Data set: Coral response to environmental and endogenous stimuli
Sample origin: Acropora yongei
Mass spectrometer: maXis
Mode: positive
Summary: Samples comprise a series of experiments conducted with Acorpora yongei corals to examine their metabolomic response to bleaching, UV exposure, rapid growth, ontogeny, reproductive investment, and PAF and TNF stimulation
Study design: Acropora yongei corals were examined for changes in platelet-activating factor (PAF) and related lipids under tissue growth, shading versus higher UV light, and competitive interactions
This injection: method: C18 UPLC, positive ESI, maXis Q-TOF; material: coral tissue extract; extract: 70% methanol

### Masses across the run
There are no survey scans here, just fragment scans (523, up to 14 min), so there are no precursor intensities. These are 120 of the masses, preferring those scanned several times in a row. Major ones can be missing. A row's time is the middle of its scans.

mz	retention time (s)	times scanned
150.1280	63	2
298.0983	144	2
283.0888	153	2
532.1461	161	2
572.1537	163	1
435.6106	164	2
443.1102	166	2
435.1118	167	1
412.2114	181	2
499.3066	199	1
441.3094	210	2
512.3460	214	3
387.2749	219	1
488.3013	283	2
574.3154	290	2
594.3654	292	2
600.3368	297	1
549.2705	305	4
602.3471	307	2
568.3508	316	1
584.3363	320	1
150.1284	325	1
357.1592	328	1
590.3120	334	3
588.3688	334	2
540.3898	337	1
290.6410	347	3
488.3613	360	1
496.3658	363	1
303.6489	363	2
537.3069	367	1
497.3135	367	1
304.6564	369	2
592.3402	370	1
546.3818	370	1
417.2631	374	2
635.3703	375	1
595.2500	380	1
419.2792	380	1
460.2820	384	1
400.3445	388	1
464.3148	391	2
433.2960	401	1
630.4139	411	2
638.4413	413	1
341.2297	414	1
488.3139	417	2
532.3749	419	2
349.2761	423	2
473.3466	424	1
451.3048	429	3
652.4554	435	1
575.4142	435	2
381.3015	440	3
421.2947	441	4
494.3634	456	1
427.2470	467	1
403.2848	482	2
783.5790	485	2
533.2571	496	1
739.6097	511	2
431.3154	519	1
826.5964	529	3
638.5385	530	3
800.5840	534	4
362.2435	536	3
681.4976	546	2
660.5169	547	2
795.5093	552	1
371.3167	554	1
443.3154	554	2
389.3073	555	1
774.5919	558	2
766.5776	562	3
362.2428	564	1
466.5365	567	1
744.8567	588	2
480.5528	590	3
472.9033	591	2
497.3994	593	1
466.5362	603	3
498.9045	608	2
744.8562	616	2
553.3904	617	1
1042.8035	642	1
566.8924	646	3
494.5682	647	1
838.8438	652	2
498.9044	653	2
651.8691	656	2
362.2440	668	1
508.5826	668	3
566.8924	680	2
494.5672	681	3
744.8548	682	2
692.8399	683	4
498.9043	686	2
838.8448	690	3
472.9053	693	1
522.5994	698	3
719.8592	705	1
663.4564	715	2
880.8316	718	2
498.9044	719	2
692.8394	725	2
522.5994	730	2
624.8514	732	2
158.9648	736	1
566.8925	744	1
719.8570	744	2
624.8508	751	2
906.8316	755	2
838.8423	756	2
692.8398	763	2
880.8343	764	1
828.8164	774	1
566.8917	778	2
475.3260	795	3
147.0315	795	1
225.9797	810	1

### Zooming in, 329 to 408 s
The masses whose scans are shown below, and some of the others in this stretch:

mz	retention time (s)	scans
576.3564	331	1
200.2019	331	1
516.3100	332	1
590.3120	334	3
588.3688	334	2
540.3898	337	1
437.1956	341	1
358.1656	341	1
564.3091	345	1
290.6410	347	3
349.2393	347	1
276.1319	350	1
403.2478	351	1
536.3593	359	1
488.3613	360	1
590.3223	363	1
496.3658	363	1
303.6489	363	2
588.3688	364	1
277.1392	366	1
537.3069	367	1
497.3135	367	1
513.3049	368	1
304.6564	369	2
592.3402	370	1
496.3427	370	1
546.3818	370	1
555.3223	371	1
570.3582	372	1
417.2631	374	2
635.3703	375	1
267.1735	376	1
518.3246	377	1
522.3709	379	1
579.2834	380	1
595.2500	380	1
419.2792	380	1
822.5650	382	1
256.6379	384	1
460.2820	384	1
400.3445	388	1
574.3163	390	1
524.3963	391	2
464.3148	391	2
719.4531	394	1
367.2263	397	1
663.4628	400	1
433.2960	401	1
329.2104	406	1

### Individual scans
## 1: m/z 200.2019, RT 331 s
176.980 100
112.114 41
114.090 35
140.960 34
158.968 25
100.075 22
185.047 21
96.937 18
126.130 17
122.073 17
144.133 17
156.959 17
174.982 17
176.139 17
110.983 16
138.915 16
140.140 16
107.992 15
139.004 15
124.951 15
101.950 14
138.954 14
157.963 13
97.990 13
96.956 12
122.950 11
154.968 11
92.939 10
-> Tentative composition C12H26NO+. This scan alone may not settle the call. Some main peaks are unassigned, so the spectrum may be mixed.

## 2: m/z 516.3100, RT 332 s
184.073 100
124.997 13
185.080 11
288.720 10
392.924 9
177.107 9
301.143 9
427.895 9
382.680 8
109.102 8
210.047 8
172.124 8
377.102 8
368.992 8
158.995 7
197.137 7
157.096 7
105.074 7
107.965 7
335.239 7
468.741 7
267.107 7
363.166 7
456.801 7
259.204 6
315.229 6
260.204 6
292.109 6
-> Tentative composition C26H47NO7P+.
Peaks: 315.229 = C21H31O2+ | 259.204 = C18H27O+ | 184.073 = C5H15NO4P+ | 109.102 = C8H13+

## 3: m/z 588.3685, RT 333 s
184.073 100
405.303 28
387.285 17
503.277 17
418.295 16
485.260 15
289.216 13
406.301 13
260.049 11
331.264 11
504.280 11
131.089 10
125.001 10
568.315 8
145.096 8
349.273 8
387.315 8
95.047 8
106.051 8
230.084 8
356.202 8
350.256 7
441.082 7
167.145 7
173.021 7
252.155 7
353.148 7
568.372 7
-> A weak lead: PC 22:3, C30H54NO8P, [M+H]+.
Peaks: 503.277 = C25H44O8P+ (C5H11N lost) | 485.260 = C25H42O7P+ (C5H13NO lost) | 418.295 = C25H40NO4+ | 387.285 = C25H39O3+ | 356.202 = C18H31NO4P+ | 349.273 = C22H37O3+ | 331.264 = C22H35O2+ | 289.216 = C19H29O2+ | 184.073 = C5H15NO4P+ | 173.021 = C3H10O6P+ | 167.145 = C11H19O+ | 125.001 = C2H6O4P+ | 106.051 = C3H8NO3+ | 95.047 = C6H7O+

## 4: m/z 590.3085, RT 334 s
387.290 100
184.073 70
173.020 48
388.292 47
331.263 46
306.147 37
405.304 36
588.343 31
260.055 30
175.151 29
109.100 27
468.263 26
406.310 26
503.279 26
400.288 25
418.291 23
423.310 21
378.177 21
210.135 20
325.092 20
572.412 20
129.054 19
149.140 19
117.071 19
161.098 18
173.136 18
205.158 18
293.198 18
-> Ion C28H49NO10P+, likely [M+H]+ of C28H48NO10P; structure open. This scan alone may not settle the call.
Candidates for C28H48NO10P [M+H]+, with the chance of each: 12% CCCCCc1oc(C=CCCCCCCCCC(=O)OCC(O)COP(=O)(O)OCC(N)C(=O)O)c(C)c1C (in silico) | 88% something else
Peaks: 423.310 = C25H43O5+ (C3H6NO5P lost) | 406.310 = C21H45NO4P+ (C7H4O6 lost) | 405.304 = C25H41O4+ (C3H8NO6P lost) | 387.290 = C25H39O3+ | 331.263 = C22H35O2+ | 293.198 = C14H29O6+ | 210.135 = C8H20NO5+ | 205.158 = C14H21O+ | 184.073 = C5H15NO4P+ | 173.020 = C3H10O6P+ | 161.098 = C11H13O+ | 129.054 = C6H9O3+ | 117.071 = C9H9+ | 109.100 = C8H13+

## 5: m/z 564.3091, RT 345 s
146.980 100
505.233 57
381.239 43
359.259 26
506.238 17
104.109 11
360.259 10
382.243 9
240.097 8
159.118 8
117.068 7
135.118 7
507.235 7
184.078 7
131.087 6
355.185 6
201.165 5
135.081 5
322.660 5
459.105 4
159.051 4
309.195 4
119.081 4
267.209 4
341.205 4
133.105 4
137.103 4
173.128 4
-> Probably LPC 20:5, C28H48NO7P, as [M+Na]+.
Peaks: 505.233 = C25H39NaO7P+ (C3H9N lost) | 201.165 = C15H21+ | 184.078 = C12H10NO+ | 159.118 = C12H15+ | 146.980 = C2H5NaO4P+ | 135.118 = C10H15+ | 135.081 = C9H11O+ | 131.087 = C10H11+ | 104.109 = C5H14NO+

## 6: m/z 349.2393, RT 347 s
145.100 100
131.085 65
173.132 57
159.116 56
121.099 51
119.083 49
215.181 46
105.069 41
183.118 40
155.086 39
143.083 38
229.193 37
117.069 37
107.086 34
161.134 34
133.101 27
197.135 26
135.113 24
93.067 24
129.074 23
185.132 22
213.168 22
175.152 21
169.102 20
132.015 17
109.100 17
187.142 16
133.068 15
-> Tentative composition C21H33O4+.
Peaks: 229.193 = C17H25+ (C4H8O4 lost) | 215.181 = C16H23+ (C5H10O4 lost) | 185.132 = C14H17+ (C7H16O4 lost) | 183.118 = C14H15+ | 173.132 = C13H17+ (C8H16O4 lost) | 169.102 = C13H13+ | 161.134 = C12H17+ (C9H16O4 lost) | 159.116 = C12H15+ (C9H18O4 lost) | 155.086 = C12H11+ | 145.100 = C11H13+ | 133.101 = C10H13+ | 131.085 = C10H11+ | 117.069 = C9H9+ | 109.100 = C8H13+ | 107.086 = C8H11+ | 105.069 = C8H9+

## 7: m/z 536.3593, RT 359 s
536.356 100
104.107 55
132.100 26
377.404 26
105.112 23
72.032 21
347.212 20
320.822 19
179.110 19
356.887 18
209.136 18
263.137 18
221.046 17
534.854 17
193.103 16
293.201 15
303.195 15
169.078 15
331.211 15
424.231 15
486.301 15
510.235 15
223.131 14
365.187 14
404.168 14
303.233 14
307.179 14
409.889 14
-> [M+H]+ of C30H49NO7; a weak lead is LDGCC 20:5, CCC=CCC=CCC=CCC=CCC=CCCCC(=O)OCC(O)COC(OCC[N+](C)(C)C)C(=O)[O-] or something close to it. This scan alone may not settle the call.
Candidates for C30H49NO7 [M+H]+, with the chance of each: 14% LDGCC 20:5, CCC=CCC=CCC=CCC=CCC=CCCCC(=O)OCC(O)COC(OCC[N+](C)(C)C)C(=O)[O-] | 86% something else
Peaks: 536.356 = C30H50NO7+ precursor | 424.231 = C22H34NO7+ (C8H16 lost) | 331.211 = C17H31O6+ | 303.233 = C20H31O2+ | 303.195 = C19H27O3+ | 223.131 = C13H19O3+ | 221.046 = C11H9O5+ | 209.136 = C9H21O5+ | 193.103 = C15H13+ | 132.100 = C6H14NO2+ | 104.107 = C5H14NO+

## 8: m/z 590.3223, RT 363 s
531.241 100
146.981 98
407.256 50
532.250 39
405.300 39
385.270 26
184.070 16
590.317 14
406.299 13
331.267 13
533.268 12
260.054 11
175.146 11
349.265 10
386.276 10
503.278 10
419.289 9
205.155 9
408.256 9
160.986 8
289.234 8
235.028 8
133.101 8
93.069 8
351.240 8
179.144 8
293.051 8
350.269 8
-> Tentative composition C30H50NNaO7P+.
Peaks: 590.317 = C30H50NNaO7P+ precursor | 533.268 = C27H43NaO7P+ (C3H7N lost) | 331.267 = C22H35O2+ | 289.234 = C16H33O4+ | 205.155 = C12H22NaO+ | 179.144 = C12H19O+ | 146.981 = C2H5NaO4P+ | 133.101 = C10H13+

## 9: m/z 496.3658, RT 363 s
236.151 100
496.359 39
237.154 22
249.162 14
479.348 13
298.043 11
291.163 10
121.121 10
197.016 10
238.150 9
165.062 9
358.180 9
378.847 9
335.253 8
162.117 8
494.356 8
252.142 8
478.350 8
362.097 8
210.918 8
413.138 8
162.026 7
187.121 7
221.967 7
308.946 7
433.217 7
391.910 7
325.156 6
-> Tentative composition C28H50NO6+.
Peaks: 478.350 = C28H48NO5+ (H2O lost) | 252.142 = C10H22NO6+ | 249.162 = C19H21+ | 236.151 = C10H22NO5+

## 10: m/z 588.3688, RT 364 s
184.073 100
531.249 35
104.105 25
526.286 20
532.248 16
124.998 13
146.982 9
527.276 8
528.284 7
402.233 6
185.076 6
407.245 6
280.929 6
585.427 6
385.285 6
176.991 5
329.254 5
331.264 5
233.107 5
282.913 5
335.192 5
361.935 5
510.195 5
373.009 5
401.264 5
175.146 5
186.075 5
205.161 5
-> A weak lead: PC 22:3, C30H54NO8P, [M+H]+.
Peaks: 526.286 = C27H45NO7P+ | 401.264 = C18H42O7P+ (C12H13NO lost) | 385.285 = C22H42O3P+ | 331.264 = C22H35O2+ | 205.161 = C14H21O+ | 184.073 = C5H15NO4P+ | 124.998 = C2H6O4P+ | 104.105 = C5H14NO+

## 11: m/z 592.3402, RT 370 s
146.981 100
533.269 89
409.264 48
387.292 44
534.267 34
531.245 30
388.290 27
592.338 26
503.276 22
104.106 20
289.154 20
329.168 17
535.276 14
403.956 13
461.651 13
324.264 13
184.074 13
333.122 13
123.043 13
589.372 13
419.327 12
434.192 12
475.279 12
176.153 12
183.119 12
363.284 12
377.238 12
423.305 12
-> Probably LPC 22:5, C30H52NO7P, as [M+Na]+. This scan alone may not settle the call.
Peaks: 592.338 = C30H52NNaO7P+ precursor | 533.269 = C27H43NaO7P+ (C3H9N lost) | 333.122 = C16H23NaO4P+ | 146.981 = C2H5NaO4P+ | 104.106 = C5H14NO+

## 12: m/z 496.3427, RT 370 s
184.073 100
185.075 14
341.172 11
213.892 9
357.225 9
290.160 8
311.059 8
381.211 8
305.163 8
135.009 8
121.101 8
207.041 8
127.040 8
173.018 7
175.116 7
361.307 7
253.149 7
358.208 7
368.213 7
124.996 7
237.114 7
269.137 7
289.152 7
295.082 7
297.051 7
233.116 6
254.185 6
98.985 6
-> Tentative composition C24H51NO7P+.
Peaks: 341.172 = C14H30O7P+ (C10H21N lost) | 254.185 = C11H29NO3P+ | 237.114 = C13H17O4+ | 233.116 = C14H17O3+ | 207.041 = C7H12O5P+ | 184.073 = C5H15NO4P+ | 127.040 = C6H7O3+ | 121.101 = C9H13+ | 98.985 = H4O4P+

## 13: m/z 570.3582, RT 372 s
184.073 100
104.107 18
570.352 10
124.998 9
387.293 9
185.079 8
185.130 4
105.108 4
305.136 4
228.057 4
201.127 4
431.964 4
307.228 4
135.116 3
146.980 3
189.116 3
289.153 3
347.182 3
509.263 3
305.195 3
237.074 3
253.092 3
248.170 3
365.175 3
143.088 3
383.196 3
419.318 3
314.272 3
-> Comes out with scan 11, and together they fit one molecule, C30H52NO7P, as [M+Na]+ there and [M+H]+ here. That would make the ion C30H53NO7P+.
Peaks: 570.352 = C30H53NO7P+ precursor | 104.107 = C5H14NO+

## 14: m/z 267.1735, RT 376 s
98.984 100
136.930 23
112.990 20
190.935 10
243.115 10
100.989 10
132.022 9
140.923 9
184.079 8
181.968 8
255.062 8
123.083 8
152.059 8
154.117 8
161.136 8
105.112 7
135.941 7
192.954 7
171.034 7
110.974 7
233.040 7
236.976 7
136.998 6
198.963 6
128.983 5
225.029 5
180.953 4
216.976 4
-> Tentative composition C12H28O4P+. This scan alone may not settle the call.
Peaks: 98.984 = H4O4P+ (C12H24 lost)

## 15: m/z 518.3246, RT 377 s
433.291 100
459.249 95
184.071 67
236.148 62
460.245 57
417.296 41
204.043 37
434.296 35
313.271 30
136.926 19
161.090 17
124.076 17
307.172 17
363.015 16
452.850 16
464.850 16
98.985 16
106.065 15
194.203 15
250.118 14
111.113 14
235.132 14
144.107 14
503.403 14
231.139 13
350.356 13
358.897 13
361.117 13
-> Ion formula C24H50NNaO7P+; adduct and structure open. Likely class: Glycerophospholipids. This scan alone may not settle the call.
Peaks: 460.245 = C20H40NNaO7P+ (C4H10 lost) | 459.249 = C21H41NaO7P+ (C3H9N lost) | 313.271 = C19H37O3+ | 231.139 = C15H19O2+ | 124.076 = C7H10NO+ | 106.065 = C7H8N+

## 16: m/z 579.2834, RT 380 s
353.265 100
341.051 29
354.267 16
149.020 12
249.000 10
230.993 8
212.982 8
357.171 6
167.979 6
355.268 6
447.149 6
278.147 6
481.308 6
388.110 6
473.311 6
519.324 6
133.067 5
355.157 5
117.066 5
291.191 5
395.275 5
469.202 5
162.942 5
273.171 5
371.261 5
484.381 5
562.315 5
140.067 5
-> A weak lead: SQMG 16:0, C25H48O11S, [M+Na]+.
Peaks: 481.308 = C25H46NaO7+ (H2O4S lost) | 469.202 = C18H38NaO10S+ (C7H10O lost) | 357.171 = C16H30NaO5S+ | 291.191 = C16H28NaO3+ | 273.171 = C14H25O5+ | 133.067 = C6H13OS+

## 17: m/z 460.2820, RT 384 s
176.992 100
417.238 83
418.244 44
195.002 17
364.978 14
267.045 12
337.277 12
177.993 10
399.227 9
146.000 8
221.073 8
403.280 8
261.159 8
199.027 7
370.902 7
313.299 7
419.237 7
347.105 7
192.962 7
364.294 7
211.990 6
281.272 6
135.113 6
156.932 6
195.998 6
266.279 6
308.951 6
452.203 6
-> A weak lead: LPE O-16:1, C21H44NO6P, [M+Na]+.
Peaks: 417.238 = C19H39NaO6P+ (C2H5N lost) | 399.227 = C19H37NaO5P+ (C2H7NO lost) | 195.002 = C3H9NaO6P+ | 176.992 = C3H7NaO5P+ | 146.000 = C4H5NO3P+

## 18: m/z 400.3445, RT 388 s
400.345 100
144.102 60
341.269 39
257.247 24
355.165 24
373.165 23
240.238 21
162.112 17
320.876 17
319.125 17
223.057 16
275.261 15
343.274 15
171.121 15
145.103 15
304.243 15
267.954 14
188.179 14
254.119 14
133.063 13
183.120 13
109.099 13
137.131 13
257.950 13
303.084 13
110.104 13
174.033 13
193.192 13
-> Tentative composition C23H46NO4+. Some main peaks are unassigned, so the spectrum may be mixed.

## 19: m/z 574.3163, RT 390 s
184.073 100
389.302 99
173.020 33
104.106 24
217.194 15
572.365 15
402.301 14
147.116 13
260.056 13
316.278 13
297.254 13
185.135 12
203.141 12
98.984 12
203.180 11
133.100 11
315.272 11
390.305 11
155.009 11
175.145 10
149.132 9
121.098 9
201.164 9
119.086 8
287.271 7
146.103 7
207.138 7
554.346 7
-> A weak lead: LPS 22:4, C28H48NO9P, [M+H]+.
Peaks: 402.301 = C25H40NO3+ (C3H9O6P lost) | 389.302 = C25H41O3+ (C3H8NO6P lost) | 287.271 = C21H35+ | 260.056 = C13H10NO5+ | 217.194 = C16H25+ | 207.138 = C13H19O2+ | 203.180 = C15H23+ | 203.141 = C14H19O+ | 201.164 = C15H21+ | 184.073 = C5H15NO4P+ | 173.020 = C3H10O6P+ | 155.009 = C3H8O5P+ | 149.132 = C11H17+ | 147.116 = C11H15+ | 133.100 = C10H13+ | 119.086 = C9H11+ | 104.106 = C5H14NO+ | 98.984 = H4O4P+

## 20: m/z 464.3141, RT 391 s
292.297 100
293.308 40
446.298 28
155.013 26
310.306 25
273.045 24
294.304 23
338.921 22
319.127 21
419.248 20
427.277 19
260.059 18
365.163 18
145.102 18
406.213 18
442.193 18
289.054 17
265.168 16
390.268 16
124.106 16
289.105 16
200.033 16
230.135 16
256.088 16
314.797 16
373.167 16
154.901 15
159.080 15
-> Tentative composition C23H47NO6P+. This scan alone may not settle the call. Some main peaks are unassigned, so the spectrum may be mixed.

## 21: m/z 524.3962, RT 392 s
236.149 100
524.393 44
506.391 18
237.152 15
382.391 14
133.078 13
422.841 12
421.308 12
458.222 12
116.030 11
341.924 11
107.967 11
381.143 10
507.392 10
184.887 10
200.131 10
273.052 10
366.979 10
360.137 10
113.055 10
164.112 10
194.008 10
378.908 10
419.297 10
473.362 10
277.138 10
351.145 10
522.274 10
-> Tentative composition C30H54NO6+.

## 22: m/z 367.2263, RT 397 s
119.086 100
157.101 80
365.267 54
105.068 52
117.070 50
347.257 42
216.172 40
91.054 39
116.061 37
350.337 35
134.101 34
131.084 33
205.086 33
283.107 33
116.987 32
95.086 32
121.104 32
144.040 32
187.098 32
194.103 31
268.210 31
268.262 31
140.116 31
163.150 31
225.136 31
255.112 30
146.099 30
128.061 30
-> Tentative composition C24H31O3+. Some main peaks are unassigned, so the spectrum may be mixed.

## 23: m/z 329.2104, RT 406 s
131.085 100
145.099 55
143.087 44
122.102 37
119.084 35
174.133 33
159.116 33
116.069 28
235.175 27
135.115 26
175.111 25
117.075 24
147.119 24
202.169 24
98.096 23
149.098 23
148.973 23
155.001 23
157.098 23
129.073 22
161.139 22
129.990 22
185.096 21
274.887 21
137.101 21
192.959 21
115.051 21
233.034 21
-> Tentative composition C21H29O3+. Some main peaks are unassigned, so the spectrum may be mixed.

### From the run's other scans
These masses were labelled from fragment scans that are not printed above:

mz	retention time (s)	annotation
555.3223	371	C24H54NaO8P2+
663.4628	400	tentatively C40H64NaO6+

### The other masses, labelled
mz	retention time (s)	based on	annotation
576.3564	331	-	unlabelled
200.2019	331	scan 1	tentatively C12H26NO+ (the spectrum may be mixed)
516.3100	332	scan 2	tentatively C26H47NO7P+
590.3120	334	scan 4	probably C28H48NO10P [M+H]+
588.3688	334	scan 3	tentatively PC 22:3, C30H54NO8P [M+H]+
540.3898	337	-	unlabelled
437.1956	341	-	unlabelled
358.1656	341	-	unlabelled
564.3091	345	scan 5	likely LPC 20:5, C28H48NO7P [M+Na]+
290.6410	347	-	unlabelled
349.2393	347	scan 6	tentatively C21H33O4+
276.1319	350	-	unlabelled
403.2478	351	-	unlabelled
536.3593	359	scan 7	tentatively LDGCC 20:5 or an isomer, C30H49NO7 [M+H]+
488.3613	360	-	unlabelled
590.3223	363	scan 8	tentatively C30H50NNaO7P+
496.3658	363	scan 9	tentatively C28H50NO6+
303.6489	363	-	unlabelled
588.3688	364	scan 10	tentatively PC 22:3, C30H54NO8P [M+H]+
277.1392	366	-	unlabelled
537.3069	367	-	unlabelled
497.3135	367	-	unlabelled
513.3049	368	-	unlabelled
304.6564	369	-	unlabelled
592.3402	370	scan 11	likely LPC 22:5, C30H52NO7P [M+Na]+
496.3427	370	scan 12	tentatively C24H51NO7P+
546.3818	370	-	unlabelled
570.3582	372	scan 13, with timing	probably [M+H]+ of the molecule that gives 592.3402 (likely LPC 22:5)
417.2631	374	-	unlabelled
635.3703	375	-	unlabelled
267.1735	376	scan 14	tentatively C12H28O4P+
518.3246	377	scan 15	probably C24H50NNaO7P+
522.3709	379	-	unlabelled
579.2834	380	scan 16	tentatively SQMG 16:0, C25H48O11S [M+Na]+
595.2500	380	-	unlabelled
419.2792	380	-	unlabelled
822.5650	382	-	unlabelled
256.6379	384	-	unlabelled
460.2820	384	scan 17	tentatively LPE O-16:1, C21H44NO6P [M+Na]+
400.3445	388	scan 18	tentatively C23H46NO4+ (the spectrum may be mixed)
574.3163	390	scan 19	tentatively LPS 22:4, C28H48NO9P [M+H]+
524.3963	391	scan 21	tentatively C30H54NO6+
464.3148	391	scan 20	tentatively C23H47NO6P+ (the spectrum may be mixed)
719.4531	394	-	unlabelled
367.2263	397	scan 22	tentatively C24H31O3+ (the spectrum may be mixed)
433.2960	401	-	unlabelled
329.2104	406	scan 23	tentatively C21H29O3+ (the spectrum may be mixed)

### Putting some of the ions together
- At 370 s, 2 masses probably come from one molecule, likely LPC 22:5 (C30H52NO7P): 592.3402 [M+Na]+ and 570.3582 [M+H]+.